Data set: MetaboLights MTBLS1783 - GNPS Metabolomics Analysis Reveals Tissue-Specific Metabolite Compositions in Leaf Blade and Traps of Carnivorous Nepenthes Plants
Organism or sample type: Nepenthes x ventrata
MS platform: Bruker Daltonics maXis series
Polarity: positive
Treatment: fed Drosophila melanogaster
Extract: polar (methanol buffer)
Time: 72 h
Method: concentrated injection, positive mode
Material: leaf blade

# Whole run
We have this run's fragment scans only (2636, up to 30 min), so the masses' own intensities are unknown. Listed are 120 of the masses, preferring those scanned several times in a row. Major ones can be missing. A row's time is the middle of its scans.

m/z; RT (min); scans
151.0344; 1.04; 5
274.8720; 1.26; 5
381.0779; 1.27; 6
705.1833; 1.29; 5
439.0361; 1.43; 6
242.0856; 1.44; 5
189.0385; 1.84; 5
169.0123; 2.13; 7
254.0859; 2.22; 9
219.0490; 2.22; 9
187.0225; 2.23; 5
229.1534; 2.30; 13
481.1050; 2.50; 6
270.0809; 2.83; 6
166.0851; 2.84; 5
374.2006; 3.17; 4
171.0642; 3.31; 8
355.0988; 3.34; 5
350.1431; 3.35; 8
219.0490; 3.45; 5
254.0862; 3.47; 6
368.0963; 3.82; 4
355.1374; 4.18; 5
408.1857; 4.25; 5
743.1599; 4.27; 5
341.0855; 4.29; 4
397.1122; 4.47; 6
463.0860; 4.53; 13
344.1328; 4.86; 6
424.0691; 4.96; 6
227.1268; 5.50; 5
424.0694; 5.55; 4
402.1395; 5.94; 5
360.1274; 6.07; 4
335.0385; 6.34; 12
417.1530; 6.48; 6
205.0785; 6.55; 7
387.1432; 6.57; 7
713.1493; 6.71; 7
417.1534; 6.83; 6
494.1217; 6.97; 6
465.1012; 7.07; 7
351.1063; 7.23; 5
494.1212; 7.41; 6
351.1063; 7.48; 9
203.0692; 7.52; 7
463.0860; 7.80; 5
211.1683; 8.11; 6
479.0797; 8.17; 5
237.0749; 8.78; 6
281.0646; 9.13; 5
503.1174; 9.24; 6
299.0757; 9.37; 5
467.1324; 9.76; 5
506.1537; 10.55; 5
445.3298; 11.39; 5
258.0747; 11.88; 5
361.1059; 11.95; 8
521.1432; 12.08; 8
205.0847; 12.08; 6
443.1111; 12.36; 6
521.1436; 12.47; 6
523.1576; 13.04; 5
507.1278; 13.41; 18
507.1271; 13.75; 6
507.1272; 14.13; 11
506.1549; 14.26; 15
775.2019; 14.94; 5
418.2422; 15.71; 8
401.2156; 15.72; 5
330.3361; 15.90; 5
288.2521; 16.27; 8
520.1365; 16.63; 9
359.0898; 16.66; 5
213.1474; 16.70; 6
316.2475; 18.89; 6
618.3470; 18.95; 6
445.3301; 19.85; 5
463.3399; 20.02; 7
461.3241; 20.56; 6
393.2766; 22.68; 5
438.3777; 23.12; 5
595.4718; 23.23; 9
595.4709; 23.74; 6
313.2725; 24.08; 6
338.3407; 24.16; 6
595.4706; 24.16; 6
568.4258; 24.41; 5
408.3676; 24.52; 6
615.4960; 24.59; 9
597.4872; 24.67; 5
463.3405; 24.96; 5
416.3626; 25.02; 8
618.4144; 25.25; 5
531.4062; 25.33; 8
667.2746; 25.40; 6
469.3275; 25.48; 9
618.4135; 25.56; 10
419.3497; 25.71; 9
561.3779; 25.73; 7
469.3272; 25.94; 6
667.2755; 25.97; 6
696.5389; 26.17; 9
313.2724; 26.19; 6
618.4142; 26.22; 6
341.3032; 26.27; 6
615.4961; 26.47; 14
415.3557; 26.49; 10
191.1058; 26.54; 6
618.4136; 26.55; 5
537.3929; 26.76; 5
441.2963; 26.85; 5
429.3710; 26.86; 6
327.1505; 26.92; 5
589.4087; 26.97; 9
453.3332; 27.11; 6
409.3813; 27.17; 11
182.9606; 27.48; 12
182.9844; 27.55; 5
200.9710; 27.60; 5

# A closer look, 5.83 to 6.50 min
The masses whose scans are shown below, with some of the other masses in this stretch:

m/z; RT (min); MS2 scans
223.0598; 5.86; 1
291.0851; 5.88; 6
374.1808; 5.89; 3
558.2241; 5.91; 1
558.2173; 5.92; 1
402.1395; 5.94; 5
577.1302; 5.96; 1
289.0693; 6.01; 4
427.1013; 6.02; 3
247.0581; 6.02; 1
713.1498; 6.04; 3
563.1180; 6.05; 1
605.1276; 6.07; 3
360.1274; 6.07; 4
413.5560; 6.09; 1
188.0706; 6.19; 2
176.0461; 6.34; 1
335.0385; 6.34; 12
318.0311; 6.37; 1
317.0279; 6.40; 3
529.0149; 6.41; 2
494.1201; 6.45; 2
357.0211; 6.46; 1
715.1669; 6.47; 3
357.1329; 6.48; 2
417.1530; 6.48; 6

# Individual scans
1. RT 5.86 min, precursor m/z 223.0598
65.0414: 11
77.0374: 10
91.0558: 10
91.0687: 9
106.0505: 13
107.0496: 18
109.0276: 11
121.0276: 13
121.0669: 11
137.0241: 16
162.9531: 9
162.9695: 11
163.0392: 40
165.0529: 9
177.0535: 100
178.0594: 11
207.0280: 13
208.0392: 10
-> Best ion formula, uncertain: C11H11O5+. (p = 0.83).
Fragment ions:
- 207.0280 C10H7O5+
- 177.0535 C10H9O3+
- 163.0392 C9H7O3+
- 121.0276 C7H5O2+
- 109.0276 C6H5O2+
- 107.0496 C7H7O+
- 77.0374 C6H5+

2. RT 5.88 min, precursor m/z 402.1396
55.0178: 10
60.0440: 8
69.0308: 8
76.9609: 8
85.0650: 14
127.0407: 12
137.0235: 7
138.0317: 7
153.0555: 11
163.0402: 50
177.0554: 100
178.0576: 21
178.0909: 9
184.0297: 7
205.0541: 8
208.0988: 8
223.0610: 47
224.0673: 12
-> Best ion formula, uncertain: C17H24NO10+. This scan alone may not settle the call.

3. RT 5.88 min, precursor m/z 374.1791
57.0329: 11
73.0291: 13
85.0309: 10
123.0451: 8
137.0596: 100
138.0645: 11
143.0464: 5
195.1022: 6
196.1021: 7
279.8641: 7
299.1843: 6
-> Best ion formula, uncertain: C17H28NO8+. This scan alone may not settle the call. (p = 0.79).
Fragment ions:
- 299.1843 C16H27O5+
- 137.0596 C8H9O2+
- 73.0291 C3H5O2+
- 57.0329 C3H5O+
Structure candidates for C17H24O8 [M+NH4]+, most likely first:
- 10% Zingerone I(2)-glucopyranoside, COc1cc(CCC(C)=O)ccc1OC1OC(CO)C(O)C(O)C1O
- 3% COc1cc(CCC(=O)CC2OC(CO)C(O)C(O)C2O)ccc1O
- 87% other

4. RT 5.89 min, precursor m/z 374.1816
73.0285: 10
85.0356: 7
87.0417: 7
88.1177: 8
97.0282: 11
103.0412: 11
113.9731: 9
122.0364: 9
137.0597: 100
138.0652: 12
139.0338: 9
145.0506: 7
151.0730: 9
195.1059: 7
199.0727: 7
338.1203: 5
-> Fragments with one fitting formula: 145.0506 C7H5N4+, 137.0597 C8H9O2+, 97.0282 C5H5O2+, 73.0285 C3H5O2+.

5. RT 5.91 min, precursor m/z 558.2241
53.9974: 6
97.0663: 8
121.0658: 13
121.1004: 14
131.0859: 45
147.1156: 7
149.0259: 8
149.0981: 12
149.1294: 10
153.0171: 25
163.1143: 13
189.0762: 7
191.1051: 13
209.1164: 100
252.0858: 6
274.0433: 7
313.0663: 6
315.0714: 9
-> Fragments with one fitting formula: 121.1004 C9H13+.

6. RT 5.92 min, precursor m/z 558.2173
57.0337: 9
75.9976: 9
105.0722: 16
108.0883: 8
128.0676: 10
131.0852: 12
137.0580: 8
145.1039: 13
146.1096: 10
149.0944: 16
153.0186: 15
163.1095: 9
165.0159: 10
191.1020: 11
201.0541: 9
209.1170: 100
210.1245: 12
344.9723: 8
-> Likely formula C25H32O13 ([M+NH4]+, ion C25H36NO13+). This scan alone may not settle the call. (p = 0.74).
Fragment ions:
- 210.1245 C12H18O3+•
- 209.1170 C12H17O3+
- 201.0541 C12H9O3+
- 153.0186 C7H5O4+
- 131.0852 C10H11+
- 57.0337 C3H5O+
Structure candidates for C25H32O13 [M+NH4]+, most likely first:
- 9% O=C(O)CC1CCC(=O)C1CC=CCCOC1OC(COC(=O)c2cc(O)c(O)c(O)c2)C(O)C(O)C1O
- 5% CC(C=CCC1C(=O)CCC1CC(=O)O)OC1OC(COC(=O)c2cc(O)c(O)c(O)c2)C(O)C(O)C1O
- 86% other

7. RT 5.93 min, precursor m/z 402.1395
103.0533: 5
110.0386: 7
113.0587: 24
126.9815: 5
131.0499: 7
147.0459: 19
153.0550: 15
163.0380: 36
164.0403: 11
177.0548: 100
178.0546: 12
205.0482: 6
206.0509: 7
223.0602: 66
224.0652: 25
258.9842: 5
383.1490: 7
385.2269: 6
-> Likely formula C17H20O10 ([M+NH4]+, ion C17H24NO10+). This scan alone may not settle the call. (p = 0.72).
Fragment ions:
- 223.0602 C11H11O5+
- 205.0482 C11H9O4+
- 177.0548 C10H9O3+
- 163.0380 C9H7O3+
- 153.0550 C8H9O3+
- 113.0587 C6H9O2+
- 103.0533 C8H7+

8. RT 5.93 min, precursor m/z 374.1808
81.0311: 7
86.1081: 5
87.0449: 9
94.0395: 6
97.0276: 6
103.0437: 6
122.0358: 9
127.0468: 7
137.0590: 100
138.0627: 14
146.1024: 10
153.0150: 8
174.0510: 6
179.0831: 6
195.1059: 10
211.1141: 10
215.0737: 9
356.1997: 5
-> [M+NH4]+ of C17H24O8; a weak lead is Zingerone I(2)-glucopyranoside, COc1cc(CCC(C)=O)ccc1OC1OC(CO)C(O)C(O)C1O or something close to it. (p = 0.57). Likely class: Organooxygen compounds. This scan alone may not settle the call.
Fragment ions:
- 137.0590 C8H9O2+
- 97.0276 C5H5O2+

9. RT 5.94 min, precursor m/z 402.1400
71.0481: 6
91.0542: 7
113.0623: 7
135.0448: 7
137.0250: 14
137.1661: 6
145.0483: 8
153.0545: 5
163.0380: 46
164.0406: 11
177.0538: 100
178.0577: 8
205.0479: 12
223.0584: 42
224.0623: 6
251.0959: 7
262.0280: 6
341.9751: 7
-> Fragments with one fitting formula: 153.0545 C8H9O3+, 91.0542 C7H7+.

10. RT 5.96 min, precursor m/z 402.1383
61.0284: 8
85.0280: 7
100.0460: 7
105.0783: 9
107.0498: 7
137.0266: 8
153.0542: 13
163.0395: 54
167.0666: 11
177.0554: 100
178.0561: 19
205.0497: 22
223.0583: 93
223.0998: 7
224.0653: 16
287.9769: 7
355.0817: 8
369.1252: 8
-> Best ion formula, uncertain: C17H24NO10+. This scan alone may not settle the call.

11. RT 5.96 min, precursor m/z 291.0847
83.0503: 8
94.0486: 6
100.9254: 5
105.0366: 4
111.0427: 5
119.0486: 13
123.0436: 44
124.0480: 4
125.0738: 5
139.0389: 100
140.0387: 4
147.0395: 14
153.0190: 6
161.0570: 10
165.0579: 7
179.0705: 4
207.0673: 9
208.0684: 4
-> The ion is C15H15O6+. This scan alone may not settle the call. (p = 0.98).
Fragment ions:
- 179.0705 C10H11O3+
- 139.0389 C7H7O3+
- 123.0436 C7H7O2+
- 119.0486 C8H7O+
Structure candidates for C15H14O6 [M+H]+, most likely first:
- 32% epicatechin, Oc1cc(O)c2c(c1)OC(c1ccc(O)c(O)c1)C(O)C2
- 3% Robinetinidol, Oc1ccc2c(c1)OC(c1cc(O)c(O)c(O)c1)C(O)C2
- 65% other

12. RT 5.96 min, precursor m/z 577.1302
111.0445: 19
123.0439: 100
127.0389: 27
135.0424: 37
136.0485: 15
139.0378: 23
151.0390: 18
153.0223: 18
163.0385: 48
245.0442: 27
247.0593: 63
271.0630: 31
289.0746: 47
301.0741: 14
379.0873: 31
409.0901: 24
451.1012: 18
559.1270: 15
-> Best ion formula, uncertain: C30H25O12+. This scan alone may not settle the call. (p = 0.86).
Fragment ions:
- 451.1012 C24H19O9+
- 409.0901 C22H17O8+
- 247.0593 C13H11O5+
- 245.0442 C13H9O5+
- 163.0385 C9H7O3+
- 151.0390 C8H7O3+
- 139.0378 C7H7O3+
- 127.0389 C6H7O3+
- 123.0439 C7H7O2+
- 111.0445 C6H7O2+
Structure candidates for C30H24O12 [M+H]+, most likely first:
- 11% Epicatechin-(2beta->7,4beta->6)-catechin, Oc1cc(O)c2c(c1)OC1(c3ccc(O)c(O)c3)Oc3cc4c(c(O)c3C2C1O)CC(O)C(c1ccc(O)c(O)c1)O4
- 89% other

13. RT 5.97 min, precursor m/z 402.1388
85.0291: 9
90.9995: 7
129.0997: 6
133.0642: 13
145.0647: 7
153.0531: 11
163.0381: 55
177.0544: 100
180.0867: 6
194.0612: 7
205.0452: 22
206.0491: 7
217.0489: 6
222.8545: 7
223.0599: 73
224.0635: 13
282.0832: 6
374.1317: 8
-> Likely formula C17H20O10 ([M+NH4]+, ion C17H24NO10+). (p = 0.80).
Fragment ions:
- 223.0599 C11H11O5+
- 217.0489 C12H9O4+
- 180.0867 C6H14NO5+
- 177.0544 C10H9O3+
- 163.0381 C9H7O3+
- 145.0647 C10H9O+
- 133.0642 C9H9O+
- 85.0291 C4H5O2+

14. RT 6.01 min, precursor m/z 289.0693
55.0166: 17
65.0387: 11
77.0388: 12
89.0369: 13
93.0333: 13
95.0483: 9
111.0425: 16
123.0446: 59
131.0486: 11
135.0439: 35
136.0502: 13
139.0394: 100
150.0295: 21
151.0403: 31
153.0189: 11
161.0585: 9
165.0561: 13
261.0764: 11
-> The ion is C15H13O6+. This scan alone may not settle the call. (p = 0.98).
Fragment ions:
- 161.0585 C10H9O2+
- 139.0394 C7H7O3+
- 135.0439 C8H7O2+
- 131.0486 C9H7O+
- 123.0446 C7H7O2+
- 95.0483 C6H7O+
- 93.0333 C6H5O+
- 77.0388 C6H5+
- 65.0387 C5H5+
Structure candidates, most likely first:
- 6% Epigallocatechin, Oc1cc(O)c2c(c1)OC(c1cc(O)c(O)c(O)c1)C(O)C2 as [M+H-H2O]+
- 4% O=C1c2cc(O)cc(O)c2OCC1c1ccc(O)c(O)c1 as [M+H]+
- 3% O=C1C=CC(C2Oc3cc(O)cc(O)c3CC2O)=CC1=O as [M+H]+
- 87% other

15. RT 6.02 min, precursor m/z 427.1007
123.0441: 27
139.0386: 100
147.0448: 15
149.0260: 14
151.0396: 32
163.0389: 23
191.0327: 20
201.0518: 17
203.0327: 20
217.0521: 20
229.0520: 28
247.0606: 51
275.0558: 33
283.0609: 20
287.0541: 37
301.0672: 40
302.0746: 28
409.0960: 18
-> The ion is C22H19O9+. This scan alone may not settle the call.

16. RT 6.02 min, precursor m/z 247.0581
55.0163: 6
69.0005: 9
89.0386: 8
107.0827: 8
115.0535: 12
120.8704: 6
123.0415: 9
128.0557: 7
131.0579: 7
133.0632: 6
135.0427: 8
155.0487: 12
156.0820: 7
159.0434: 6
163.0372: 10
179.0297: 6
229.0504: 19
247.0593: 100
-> The ion is C13H11O5+. This scan alone may not settle the call.

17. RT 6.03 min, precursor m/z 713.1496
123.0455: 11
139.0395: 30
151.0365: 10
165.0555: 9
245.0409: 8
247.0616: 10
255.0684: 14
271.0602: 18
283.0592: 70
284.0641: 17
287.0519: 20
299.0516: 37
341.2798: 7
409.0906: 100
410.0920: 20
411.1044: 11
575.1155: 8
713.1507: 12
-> Likely formula C37H28O15 ([M+H]+, ion C37H29O15+). (p = 0.87).
Fragment ions:
- 713.1507 precursor
- 575.1155 C30H23O12+
- 409.0906 C22H17O8+
- 283.0592 C16H11O5+
- 271.0602 C15H11O5+
- 139.0395 C7H7O3+

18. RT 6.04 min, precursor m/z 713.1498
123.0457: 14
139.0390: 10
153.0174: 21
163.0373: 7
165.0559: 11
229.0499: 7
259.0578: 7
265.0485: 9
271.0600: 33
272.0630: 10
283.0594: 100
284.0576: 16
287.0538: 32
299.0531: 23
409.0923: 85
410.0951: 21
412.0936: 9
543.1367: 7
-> Likely formula C37H28O15 ([M+H]+, ion C37H29O15+). (p = 0.88).
Fragment ions:
- 409.0923 C22H17O8+
- 299.0531 C16H11O6+
- 287.0538 C15H11O6+
- 283.0594 C16H11O5+
- 271.0600 C15H11O5+
- 265.0485 C16H9O4+
- 229.0499 C13H9O4+
- 153.0174 C7H5O4+
- 139.0390 C7H7O3+

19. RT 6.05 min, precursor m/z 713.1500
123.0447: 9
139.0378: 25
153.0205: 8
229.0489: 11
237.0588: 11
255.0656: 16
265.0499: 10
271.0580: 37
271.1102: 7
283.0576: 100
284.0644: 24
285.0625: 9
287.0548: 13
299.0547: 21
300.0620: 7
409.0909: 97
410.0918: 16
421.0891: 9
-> Likely formula C37H28O15 ([M+H]+, ion C37H29O15+). (p = 0.87).
Fragment ions:
- 421.0891 C23H17O8+
- 409.0909 C22H17O8+
- 299.0547 C16H11O6+
- 287.0548 C15H11O6+
- 271.1102 C20H15O+
- 265.0499 C16H9O4+
- 255.0656 C15H11O4+
- 229.0489 C13H9O4+
- 139.0378 C7H7O3+
- 123.0447 C7H7O2+

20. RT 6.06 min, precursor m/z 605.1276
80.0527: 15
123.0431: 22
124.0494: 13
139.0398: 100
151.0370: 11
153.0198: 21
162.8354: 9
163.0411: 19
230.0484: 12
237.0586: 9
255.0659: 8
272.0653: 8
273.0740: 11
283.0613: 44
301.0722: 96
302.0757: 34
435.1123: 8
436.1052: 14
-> Best ion formula, uncertain: C31H25O13+. This scan alone may not settle the call.

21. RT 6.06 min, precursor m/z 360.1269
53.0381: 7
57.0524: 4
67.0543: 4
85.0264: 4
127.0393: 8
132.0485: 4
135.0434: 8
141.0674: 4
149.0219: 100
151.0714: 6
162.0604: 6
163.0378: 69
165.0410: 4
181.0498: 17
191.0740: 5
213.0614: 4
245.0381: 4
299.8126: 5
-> Fragments with one fitting formula: 127.0393 C6H7O3+, 53.0381 C4H5+.

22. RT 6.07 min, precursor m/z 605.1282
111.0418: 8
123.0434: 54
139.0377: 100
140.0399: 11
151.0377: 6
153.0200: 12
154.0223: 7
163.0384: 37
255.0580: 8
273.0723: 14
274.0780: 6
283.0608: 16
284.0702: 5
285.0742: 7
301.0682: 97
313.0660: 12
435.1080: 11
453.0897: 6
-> Likely formula C31H24O13 ([M+H]+, ion C31H25O13+). This scan alone may not settle the call. (p = 0.74).
Fragment ions:
- 435.1080 C24H19O8+
- 285.0742 C16H13O5+
- 163.0384 C9H7O3+
- 151.0377 C8H7O3+
- 139.0377 C7H7O3+
- 123.0434 C7H7O2+

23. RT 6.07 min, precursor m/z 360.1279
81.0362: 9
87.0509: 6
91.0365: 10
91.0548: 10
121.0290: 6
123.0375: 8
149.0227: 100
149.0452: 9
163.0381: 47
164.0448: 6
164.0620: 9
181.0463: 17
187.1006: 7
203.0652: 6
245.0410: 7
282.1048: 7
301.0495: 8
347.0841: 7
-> Likely formula C15H18O9 ([M+NH4]+, ion C15H22NO9+). This scan alone may not settle the call. (p = 0.93).
Fragment ions:
- 163.0381 C9H7O3+
- 149.0227 C8H5O3+
- 121.0290 C7H5O2+
- 91.0548 C7H7+
Structure candidates for C15H18O9 [M+NH4]+, most likely first:
- 14% COC(=O)c1ccccc1C(=O)OC1OC(CO)C(O)C(O)C1O (in silico)
- 86% other

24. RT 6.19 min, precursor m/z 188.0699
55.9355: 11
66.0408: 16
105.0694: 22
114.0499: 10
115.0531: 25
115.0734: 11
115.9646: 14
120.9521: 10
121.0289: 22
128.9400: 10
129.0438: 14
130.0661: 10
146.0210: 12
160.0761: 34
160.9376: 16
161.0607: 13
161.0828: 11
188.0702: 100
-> The ion is C11H10NO2+.

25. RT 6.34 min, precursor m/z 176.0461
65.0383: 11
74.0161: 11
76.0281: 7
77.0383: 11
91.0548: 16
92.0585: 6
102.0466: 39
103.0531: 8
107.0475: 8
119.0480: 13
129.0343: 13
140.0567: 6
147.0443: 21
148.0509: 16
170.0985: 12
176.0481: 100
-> Mass differences fit CO to 148.0509, C2H2O3 to 102.0466. Fragments with one fitting formula: 77.0383 C6H5+, 65.0383 C5H5+. Formula candidates: C6H11NO3P+, score 0.19.

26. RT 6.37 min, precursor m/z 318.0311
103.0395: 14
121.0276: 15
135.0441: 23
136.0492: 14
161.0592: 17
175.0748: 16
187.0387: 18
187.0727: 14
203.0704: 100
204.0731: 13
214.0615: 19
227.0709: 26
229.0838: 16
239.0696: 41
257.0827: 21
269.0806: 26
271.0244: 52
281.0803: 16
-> Best ion formula, uncertain: C15H9O8+. What was isolated is the M+1 isotope of that ion.

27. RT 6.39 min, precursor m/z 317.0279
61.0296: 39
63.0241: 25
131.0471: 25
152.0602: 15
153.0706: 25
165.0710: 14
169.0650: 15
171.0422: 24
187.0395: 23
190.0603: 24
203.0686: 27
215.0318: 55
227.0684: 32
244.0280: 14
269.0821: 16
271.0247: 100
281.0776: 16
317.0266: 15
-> Best ion formula, uncertain: C15H9O8+. This scan alone may not settle the call.

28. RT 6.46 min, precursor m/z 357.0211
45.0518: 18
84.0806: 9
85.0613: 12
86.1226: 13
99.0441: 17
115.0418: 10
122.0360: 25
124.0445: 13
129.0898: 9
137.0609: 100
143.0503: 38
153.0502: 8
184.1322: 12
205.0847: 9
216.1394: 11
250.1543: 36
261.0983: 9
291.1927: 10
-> Best ion formula, uncertain: C15H15Cl2N2O2S+.

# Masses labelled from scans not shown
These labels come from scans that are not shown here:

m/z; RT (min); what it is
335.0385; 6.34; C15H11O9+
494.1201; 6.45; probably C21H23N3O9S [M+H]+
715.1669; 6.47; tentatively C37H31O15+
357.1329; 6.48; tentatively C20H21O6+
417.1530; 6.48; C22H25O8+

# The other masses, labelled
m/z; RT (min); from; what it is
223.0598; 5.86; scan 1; tentatively C11H11O5+
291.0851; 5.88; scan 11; probably C15H15O6+
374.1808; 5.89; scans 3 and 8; tentatively Zingerone I(2)-glucopyranoside or an isomer, C17H24O8 [M+NH4]+
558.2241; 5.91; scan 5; unknown
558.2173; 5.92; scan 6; probably C25H32O13 [M+NH4]+
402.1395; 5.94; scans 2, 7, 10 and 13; probably C17H20O10 [M+NH4]+
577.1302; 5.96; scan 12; tentatively C30H25O12+
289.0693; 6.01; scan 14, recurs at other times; probably C15H13O6+ (perhaps background, or a peak's tail)
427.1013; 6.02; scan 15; probably C22H19O9+
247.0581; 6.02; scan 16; probably C13H11O5+
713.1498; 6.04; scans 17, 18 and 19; probably C37H28O15 [M+H]+
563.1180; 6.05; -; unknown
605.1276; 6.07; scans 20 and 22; probably C31H24O13 [M+H]+
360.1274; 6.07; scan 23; probably C15H18O9 [M+NH4]+
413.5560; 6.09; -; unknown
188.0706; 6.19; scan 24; probably C11H10NO2+
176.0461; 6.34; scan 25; unknown
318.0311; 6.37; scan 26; perhaps an isotope peak of C15H9O8+
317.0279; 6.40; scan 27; tentatively C15H9O8+
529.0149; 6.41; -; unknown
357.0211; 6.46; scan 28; tentatively C15H15Cl2N2O2S+